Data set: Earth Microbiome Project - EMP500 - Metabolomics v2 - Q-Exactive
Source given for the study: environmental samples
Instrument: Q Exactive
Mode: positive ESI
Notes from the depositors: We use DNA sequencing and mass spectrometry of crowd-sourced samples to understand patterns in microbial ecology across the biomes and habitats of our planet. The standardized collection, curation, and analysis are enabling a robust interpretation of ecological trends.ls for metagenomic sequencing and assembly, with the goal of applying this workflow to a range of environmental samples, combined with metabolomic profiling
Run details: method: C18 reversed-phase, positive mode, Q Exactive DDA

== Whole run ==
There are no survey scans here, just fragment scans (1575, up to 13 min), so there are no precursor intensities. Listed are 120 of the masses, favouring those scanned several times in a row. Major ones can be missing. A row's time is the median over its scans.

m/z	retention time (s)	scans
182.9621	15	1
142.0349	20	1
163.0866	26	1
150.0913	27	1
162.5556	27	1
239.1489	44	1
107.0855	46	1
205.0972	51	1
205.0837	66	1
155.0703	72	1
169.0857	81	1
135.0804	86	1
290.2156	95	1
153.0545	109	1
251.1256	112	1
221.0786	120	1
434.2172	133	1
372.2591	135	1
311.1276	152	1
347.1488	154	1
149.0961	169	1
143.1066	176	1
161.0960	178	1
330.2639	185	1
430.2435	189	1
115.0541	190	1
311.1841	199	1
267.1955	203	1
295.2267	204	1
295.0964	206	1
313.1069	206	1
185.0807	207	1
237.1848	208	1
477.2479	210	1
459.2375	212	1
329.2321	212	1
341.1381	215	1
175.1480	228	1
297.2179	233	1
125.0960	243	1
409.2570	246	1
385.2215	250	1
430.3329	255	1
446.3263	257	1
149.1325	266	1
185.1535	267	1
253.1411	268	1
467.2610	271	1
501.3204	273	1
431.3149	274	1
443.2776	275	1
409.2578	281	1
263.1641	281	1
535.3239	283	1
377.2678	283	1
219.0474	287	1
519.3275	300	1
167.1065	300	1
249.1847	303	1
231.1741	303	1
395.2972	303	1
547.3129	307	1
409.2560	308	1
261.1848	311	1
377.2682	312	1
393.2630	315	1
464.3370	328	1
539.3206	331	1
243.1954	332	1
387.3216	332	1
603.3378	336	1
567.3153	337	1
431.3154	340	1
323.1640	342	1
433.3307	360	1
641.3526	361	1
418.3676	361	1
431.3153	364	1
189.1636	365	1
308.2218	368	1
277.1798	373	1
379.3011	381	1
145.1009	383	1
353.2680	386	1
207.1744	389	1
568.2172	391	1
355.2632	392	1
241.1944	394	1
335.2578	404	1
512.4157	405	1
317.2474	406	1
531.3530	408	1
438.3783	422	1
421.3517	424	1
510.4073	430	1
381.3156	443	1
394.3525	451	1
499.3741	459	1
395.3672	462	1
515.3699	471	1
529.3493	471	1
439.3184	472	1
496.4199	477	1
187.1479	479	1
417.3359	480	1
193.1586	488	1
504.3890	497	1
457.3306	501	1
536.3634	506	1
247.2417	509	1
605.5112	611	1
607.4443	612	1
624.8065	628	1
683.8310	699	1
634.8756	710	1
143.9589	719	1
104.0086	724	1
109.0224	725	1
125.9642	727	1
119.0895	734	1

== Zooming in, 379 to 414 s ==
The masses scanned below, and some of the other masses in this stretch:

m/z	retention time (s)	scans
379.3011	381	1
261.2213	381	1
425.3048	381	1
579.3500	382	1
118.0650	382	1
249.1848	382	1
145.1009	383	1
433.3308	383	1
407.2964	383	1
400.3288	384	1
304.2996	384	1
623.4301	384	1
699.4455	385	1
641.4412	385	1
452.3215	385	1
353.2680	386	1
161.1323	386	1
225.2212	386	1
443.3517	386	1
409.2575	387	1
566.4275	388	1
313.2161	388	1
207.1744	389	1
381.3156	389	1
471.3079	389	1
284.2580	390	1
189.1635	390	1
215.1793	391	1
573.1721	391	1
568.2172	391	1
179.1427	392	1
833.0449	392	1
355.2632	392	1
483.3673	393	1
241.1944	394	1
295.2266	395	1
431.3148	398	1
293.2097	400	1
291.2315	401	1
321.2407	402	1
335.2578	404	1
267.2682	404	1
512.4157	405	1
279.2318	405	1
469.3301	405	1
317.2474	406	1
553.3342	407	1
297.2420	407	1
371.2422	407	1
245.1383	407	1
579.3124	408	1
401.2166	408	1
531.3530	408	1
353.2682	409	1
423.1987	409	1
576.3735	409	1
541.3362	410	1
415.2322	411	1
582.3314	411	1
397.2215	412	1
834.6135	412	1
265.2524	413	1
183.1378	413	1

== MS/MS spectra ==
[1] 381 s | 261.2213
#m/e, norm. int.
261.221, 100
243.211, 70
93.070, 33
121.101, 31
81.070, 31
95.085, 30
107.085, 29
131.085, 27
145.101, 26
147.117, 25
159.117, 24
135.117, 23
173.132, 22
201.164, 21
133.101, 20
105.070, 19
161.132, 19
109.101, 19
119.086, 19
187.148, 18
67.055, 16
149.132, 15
A weak lead: FA 18:3, C18H30O2, [M+H-H2O]+. Estimated probability 0.54.

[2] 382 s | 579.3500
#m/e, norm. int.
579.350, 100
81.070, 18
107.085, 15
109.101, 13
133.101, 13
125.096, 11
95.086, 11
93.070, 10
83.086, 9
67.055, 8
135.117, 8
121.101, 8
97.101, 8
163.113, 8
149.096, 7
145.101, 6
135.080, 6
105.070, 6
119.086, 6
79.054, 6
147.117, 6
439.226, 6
Ion formula probably C30H52NaO9+. Another ion of the same compound would help confirm this. Estimated probability 0.78.

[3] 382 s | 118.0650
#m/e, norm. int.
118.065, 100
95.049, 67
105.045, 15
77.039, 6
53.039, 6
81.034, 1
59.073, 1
Ion formula probably C8H8N+.

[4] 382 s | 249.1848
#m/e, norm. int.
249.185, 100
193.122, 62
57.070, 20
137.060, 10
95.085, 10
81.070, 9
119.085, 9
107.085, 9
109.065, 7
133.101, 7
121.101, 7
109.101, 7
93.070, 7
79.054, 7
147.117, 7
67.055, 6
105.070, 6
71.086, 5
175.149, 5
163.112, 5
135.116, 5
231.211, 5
[M+H]+ of C16H24O2; best candidate, uncertain: 3',5'-Bis(tert-butyl)-4'-hydroxyacetophenone, CC(=O)c1cc(C(C)(C)C)c(O)c(C(C)(C)C)c1. Estimated probability 0.61.
Chance of each structure for C16H24O2 [M+H]+:
  3',5'-Bis(tert-butyl)-4'-hydroxyacetophenone, CC(=O)c1cc(C(C)(C)C)c(O)c(C(C)(C)C)c1 (0.61)
  none of these (0.39)

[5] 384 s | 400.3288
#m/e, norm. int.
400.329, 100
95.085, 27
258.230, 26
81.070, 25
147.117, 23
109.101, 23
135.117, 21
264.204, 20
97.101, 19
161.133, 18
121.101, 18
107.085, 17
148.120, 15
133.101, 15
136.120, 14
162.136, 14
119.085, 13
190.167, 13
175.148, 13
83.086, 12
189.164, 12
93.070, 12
Composition C27H43O2+; not identified further. Estimated probability 0.95. Likely class: Steroids and steroid derivatives. What was isolated is the M+1 isotope of that ion.

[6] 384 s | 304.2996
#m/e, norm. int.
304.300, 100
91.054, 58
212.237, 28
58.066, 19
[M]+ of C21H38N: Benzododecinium, CCCCCCCCCCCC[N+](C)(C)Cc1ccccc1, or an isomer much like it. Estimated probability 0.97. Likely class: Benzene and substituted derivatives.

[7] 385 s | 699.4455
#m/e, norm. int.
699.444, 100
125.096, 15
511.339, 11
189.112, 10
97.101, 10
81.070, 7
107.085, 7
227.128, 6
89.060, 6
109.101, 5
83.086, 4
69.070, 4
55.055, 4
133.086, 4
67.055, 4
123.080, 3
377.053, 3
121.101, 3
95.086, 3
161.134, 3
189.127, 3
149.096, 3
By mass alone: 125.096 C8H13O+, 107.085 C8H11+, 97.101 C7H13+, 89.060 C4H9O2+, 81.070 C6H9+. Often a marker: 89.060 (polyethylene glycol unit); isomers are possible.

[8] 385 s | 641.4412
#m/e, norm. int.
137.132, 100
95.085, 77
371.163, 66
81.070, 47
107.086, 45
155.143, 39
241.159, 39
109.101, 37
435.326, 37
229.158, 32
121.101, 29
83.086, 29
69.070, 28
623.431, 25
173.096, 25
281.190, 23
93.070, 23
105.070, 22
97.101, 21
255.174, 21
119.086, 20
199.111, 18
Composition C39H61O7+; not identified further. Another ion of the same compound would help confirm this. Estimated probability 0.91.

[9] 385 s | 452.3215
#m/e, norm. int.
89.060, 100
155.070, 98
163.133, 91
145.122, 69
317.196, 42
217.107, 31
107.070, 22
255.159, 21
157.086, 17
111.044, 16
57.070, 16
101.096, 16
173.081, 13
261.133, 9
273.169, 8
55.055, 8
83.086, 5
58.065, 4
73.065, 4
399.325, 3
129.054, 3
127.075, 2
Likely Bis[2-(2-butoxyethoxy)ethyl] hexandioate, CCCCOCCOCCOC(=O)CCCCC(=O)OCCOCCOCCCC (C22H42O8, [M+NH4]+). Estimated probability 0.70.
Chance of each structure for C22H42O8 [M+NH4]+:
  Bis[2-(2-butoxyethoxy)ethyl] hexandioate, CCCCOCCOCCOC(=O)CCCCC(=O)OCCOCCOCCCC (0.70)
  none of these (0.30)

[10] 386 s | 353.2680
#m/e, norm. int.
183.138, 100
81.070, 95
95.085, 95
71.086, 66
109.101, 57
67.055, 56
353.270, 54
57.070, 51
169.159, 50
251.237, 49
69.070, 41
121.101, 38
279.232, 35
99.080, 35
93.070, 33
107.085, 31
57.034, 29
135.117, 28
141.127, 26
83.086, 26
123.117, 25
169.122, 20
Composition C21H37O4+; not identified further. Estimated probability 1.00.

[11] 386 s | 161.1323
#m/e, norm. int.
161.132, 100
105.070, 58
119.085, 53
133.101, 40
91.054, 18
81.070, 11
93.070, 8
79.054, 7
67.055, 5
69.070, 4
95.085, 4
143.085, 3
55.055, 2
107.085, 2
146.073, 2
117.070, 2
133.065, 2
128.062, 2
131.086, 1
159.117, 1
Composition C12H17+; not identified further. Estimated probability 0.99.

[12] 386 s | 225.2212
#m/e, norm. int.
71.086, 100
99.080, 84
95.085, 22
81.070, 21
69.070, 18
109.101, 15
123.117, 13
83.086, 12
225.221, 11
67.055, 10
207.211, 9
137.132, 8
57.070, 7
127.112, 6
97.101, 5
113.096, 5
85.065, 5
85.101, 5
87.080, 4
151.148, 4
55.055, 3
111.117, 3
Composition C15H29O+; not identified further. Estimated probability 1.00.

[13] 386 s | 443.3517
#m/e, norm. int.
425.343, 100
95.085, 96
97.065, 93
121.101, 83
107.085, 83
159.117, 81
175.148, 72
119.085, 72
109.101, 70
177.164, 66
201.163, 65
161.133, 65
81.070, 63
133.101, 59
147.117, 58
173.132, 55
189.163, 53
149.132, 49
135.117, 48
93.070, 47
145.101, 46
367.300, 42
Ion C29H47O3+, likely [M+H]+ of C29H46O3; structure open. Estimated probability 0.85.

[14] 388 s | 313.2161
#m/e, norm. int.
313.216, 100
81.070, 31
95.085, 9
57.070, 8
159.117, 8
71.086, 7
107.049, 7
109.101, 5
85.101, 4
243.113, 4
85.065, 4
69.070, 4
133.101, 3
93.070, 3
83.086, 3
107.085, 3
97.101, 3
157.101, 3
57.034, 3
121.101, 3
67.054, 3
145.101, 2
Composition C21H29O2+; not identified further. Estimated probability 1.00.

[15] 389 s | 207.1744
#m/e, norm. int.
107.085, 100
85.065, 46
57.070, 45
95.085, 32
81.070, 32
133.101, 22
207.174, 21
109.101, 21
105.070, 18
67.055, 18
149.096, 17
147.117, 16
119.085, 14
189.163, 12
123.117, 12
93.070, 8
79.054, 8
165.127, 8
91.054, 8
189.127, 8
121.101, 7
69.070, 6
Composition C14H23O+; not identified further. Estimated probability 1.00.

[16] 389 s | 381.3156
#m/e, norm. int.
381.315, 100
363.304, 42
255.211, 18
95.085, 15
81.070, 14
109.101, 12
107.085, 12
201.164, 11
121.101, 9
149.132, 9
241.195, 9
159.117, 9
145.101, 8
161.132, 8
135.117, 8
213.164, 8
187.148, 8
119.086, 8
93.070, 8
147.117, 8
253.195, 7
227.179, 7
Composition C27H41O+; not identified further. Estimated probability 1.00. Likely class: Steroids and steroid derivatives.

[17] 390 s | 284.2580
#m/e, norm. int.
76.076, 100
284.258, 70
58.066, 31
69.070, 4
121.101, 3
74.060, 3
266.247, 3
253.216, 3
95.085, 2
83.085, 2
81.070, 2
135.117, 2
Ion C17H34NO2+, likely [M+H]+ of C17H33NO2; structure open. Estimated probability 0.83. Likely class: Fatty Acyls.

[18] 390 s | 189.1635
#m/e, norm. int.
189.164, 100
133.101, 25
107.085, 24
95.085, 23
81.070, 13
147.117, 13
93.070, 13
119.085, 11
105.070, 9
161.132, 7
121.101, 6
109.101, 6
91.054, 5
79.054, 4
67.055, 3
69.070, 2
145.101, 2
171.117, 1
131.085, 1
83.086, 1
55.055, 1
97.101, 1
Composition C14H21+; not identified further. Estimated probability 1.00.

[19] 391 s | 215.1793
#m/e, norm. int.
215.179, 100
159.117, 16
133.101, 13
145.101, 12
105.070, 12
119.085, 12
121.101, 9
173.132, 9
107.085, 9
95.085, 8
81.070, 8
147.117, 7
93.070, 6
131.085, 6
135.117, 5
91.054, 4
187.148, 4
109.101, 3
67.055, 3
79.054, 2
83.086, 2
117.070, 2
Composition C16H23+; not identified further. Estimated probability 1.00.

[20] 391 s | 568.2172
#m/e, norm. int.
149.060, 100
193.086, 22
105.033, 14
Ion C30H34NO10+, likely [M+NH4]+ of C30H30O10; structure open. Estimated probability 0.99.
Chance of each structure for C30H30O10 [M+NH4]+:
  O=C(OCCOCCOC(=O)c1ccccc1C(=O)OCCOCCOC(=O)c1ccccc1)c1ccccc1 (in silico) (0.19)
  none of these (0.81)

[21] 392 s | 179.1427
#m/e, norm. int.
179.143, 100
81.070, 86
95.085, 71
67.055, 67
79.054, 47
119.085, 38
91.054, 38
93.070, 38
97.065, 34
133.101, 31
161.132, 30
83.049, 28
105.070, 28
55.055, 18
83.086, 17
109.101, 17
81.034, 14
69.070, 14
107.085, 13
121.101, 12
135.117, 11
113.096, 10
Composition C12H19O+; not identified further. Estimated probability 1.00.

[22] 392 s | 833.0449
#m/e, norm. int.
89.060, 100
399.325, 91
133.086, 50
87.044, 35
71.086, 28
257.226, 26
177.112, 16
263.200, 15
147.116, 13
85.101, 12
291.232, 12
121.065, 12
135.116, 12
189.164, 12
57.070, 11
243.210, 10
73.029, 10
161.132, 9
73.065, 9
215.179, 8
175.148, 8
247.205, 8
By mass alone: 147.116 C11H15+, 89.060 C4H9O2+, 87.044 C4H7O2+, 85.101 C6H13+, 71.086 C5H11+. Often a marker: 89.060 (polyethylene glycol unit); isomers are possible.

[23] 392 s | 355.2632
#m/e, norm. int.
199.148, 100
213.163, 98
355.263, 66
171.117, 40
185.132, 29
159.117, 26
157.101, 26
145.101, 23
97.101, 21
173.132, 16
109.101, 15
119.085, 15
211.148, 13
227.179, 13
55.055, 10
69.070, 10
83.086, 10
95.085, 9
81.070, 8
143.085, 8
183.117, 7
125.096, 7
Composition C24H35O2+; not identified further. Estimated probability 1.00.
Chance of each structure for C24H38O4 [M+H-2H2O]+:
  Apocholic acid, CC(CCC(=O)O)C1CCC2=C3CCC4CC(O)CCC4(C)C3CC(O)C21C (0.07)
  CC(CCC(=O)O)C1CCC2C3C(O)CC4CCC=CC4(C)C3CC(O)C12C (0.07)
  none of these (0.86)

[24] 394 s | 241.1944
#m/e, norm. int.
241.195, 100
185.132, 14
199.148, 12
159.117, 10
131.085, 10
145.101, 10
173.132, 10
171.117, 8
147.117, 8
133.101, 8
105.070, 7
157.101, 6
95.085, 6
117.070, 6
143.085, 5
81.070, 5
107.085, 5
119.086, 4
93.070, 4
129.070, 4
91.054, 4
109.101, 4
Ion C18H25+, likely [M+H-2H2O]+ of C18H28O2; structure open. Estimated probability 0.80.
Chance of each structure:
  19 norandrosterone, CC12CCC3C4CCC(O)CC4CCC3C1CCC2=O as [M+H-2H2O]+ (0.13)
  CC1=C2CCC3C4=C(CCC3C2CC1)CC(O)CC4 as [M+H-H2O]+ (0.08)
  CC12CCC3C4=C(CCCC4)CCC3C1CCC2=O as [M+H-H2O]+ (0.03)
  none of these (0.76)

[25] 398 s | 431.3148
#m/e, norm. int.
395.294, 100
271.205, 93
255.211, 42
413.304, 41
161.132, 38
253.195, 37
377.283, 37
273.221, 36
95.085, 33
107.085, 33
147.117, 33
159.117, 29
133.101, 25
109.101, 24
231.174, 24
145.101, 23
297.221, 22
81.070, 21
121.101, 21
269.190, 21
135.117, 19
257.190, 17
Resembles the [M+H]+ spectrum of a known compound (CC(CCC(=O)O)C1CCC2C3C(=O)CC4CC(=O)CCC4(C)C3CCC12C, m/z 389.2686); the precursor differs by +C3H6. So [M+H]+ of C27H42O4. Treat the relationship as a lead only.

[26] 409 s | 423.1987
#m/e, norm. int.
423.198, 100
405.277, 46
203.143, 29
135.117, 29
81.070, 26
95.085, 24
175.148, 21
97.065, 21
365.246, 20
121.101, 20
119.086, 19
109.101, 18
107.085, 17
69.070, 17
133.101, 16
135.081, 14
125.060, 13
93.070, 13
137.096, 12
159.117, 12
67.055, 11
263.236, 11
Ion C20H32NaO8+, likely [M+Na]+ of C20H32O8; structure open. Estimated probability 0.91. Likely class: Carboxylic acids and derivatives. Another ion of the same compound would help confirm this.

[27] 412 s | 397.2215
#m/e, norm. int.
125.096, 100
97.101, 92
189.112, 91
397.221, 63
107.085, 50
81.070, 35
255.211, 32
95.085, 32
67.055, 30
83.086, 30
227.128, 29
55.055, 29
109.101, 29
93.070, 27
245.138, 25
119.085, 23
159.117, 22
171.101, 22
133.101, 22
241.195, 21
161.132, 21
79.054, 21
Ion formula probably C21H33O7+. Another ion of the same compound would help confirm this. Estimated probability 0.87.

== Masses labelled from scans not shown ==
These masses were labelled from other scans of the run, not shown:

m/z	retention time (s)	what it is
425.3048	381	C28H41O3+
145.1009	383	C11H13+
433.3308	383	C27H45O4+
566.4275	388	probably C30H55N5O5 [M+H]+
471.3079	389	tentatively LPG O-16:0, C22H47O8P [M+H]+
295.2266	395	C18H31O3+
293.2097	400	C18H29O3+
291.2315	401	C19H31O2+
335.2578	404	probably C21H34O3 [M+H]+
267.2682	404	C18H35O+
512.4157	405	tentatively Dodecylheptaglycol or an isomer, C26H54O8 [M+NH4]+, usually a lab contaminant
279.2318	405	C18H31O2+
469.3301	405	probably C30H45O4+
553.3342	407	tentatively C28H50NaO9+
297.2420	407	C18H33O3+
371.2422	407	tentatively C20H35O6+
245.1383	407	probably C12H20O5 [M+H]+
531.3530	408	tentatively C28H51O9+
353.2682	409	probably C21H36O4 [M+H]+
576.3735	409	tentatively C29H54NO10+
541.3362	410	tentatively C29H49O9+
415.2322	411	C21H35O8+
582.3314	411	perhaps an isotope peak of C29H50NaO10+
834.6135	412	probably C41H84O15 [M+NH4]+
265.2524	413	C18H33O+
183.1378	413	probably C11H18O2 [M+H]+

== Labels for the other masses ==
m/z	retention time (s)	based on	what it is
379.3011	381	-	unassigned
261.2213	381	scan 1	tentatively FA 18:3, C18H30O2 [M+H-H2O]+
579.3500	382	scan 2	tentatively C30H52NaO9+
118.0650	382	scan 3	tentatively C8H8N+
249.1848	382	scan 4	tentatively 3',5'-Bis(tert-butyl)-4'-hydroxyacetophenone, C16H24O2 [M+H]+, usually a lab contaminant
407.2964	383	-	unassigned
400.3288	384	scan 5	perhaps an isotope peak of C27H43O2+
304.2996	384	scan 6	Benzododecinium or an isomer, C21H38N [M]+, usually a lab contaminant
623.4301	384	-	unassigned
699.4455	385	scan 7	unassigned
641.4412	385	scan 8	probably C39H61O7+
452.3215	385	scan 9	likely Bis[2-(2-butoxyethoxy)ethyl] hexandioate, C22H42O8 [M+NH4]+, usually a lab contaminant
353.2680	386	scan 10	C21H37O4+
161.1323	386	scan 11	C12H17+
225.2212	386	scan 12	C15H29O+
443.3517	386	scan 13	probably C29H46O3 [M+H]+
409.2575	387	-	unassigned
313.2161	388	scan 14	C21H29O2+
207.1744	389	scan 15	C14H23O+
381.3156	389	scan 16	C27H41O+
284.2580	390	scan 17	probably C17H33NO2 [M+H]+
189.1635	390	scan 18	C14H21+
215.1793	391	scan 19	C16H23+
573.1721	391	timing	probably [M+Na]+ of the molecule that gives 568.2172 (C30H30O10)
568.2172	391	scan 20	probably C30H30O10 [M+NH4]+
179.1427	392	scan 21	C12H19O+
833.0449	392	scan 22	unassigned
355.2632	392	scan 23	C24H35O2+
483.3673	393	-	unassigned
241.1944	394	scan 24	probably C18H28O2 [M+H-2H2O]+
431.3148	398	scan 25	probably C27H42O4 [M+H]+
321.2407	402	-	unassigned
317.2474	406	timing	probably [M+H-H2O]+ of the molecule that gives 335.2578 (C21H34O3)
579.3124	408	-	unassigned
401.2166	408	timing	probably [M+H]+ of the molecule that gives 423.1987 (C20H32O8)
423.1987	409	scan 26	probably C20H32O8 [M+Na]+
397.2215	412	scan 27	tentatively C21H33O7+

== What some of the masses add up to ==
- At 391 s, 2 masses probably come from one molecule, C30H30O10: 568.2172 [M+NH4]+ and 573.1721 [M+Na]+.
- At 404 s, 2 masses probably come from one molecule, C21H34O3: 335.2578 [M+H]+ and 317.2474 [M+H-H2O]+.
- At 409 s, 2 masses probably come from one molecule, C20H32O8: 423.1987 [M+Na]+ and 401.2166 [M+H]+.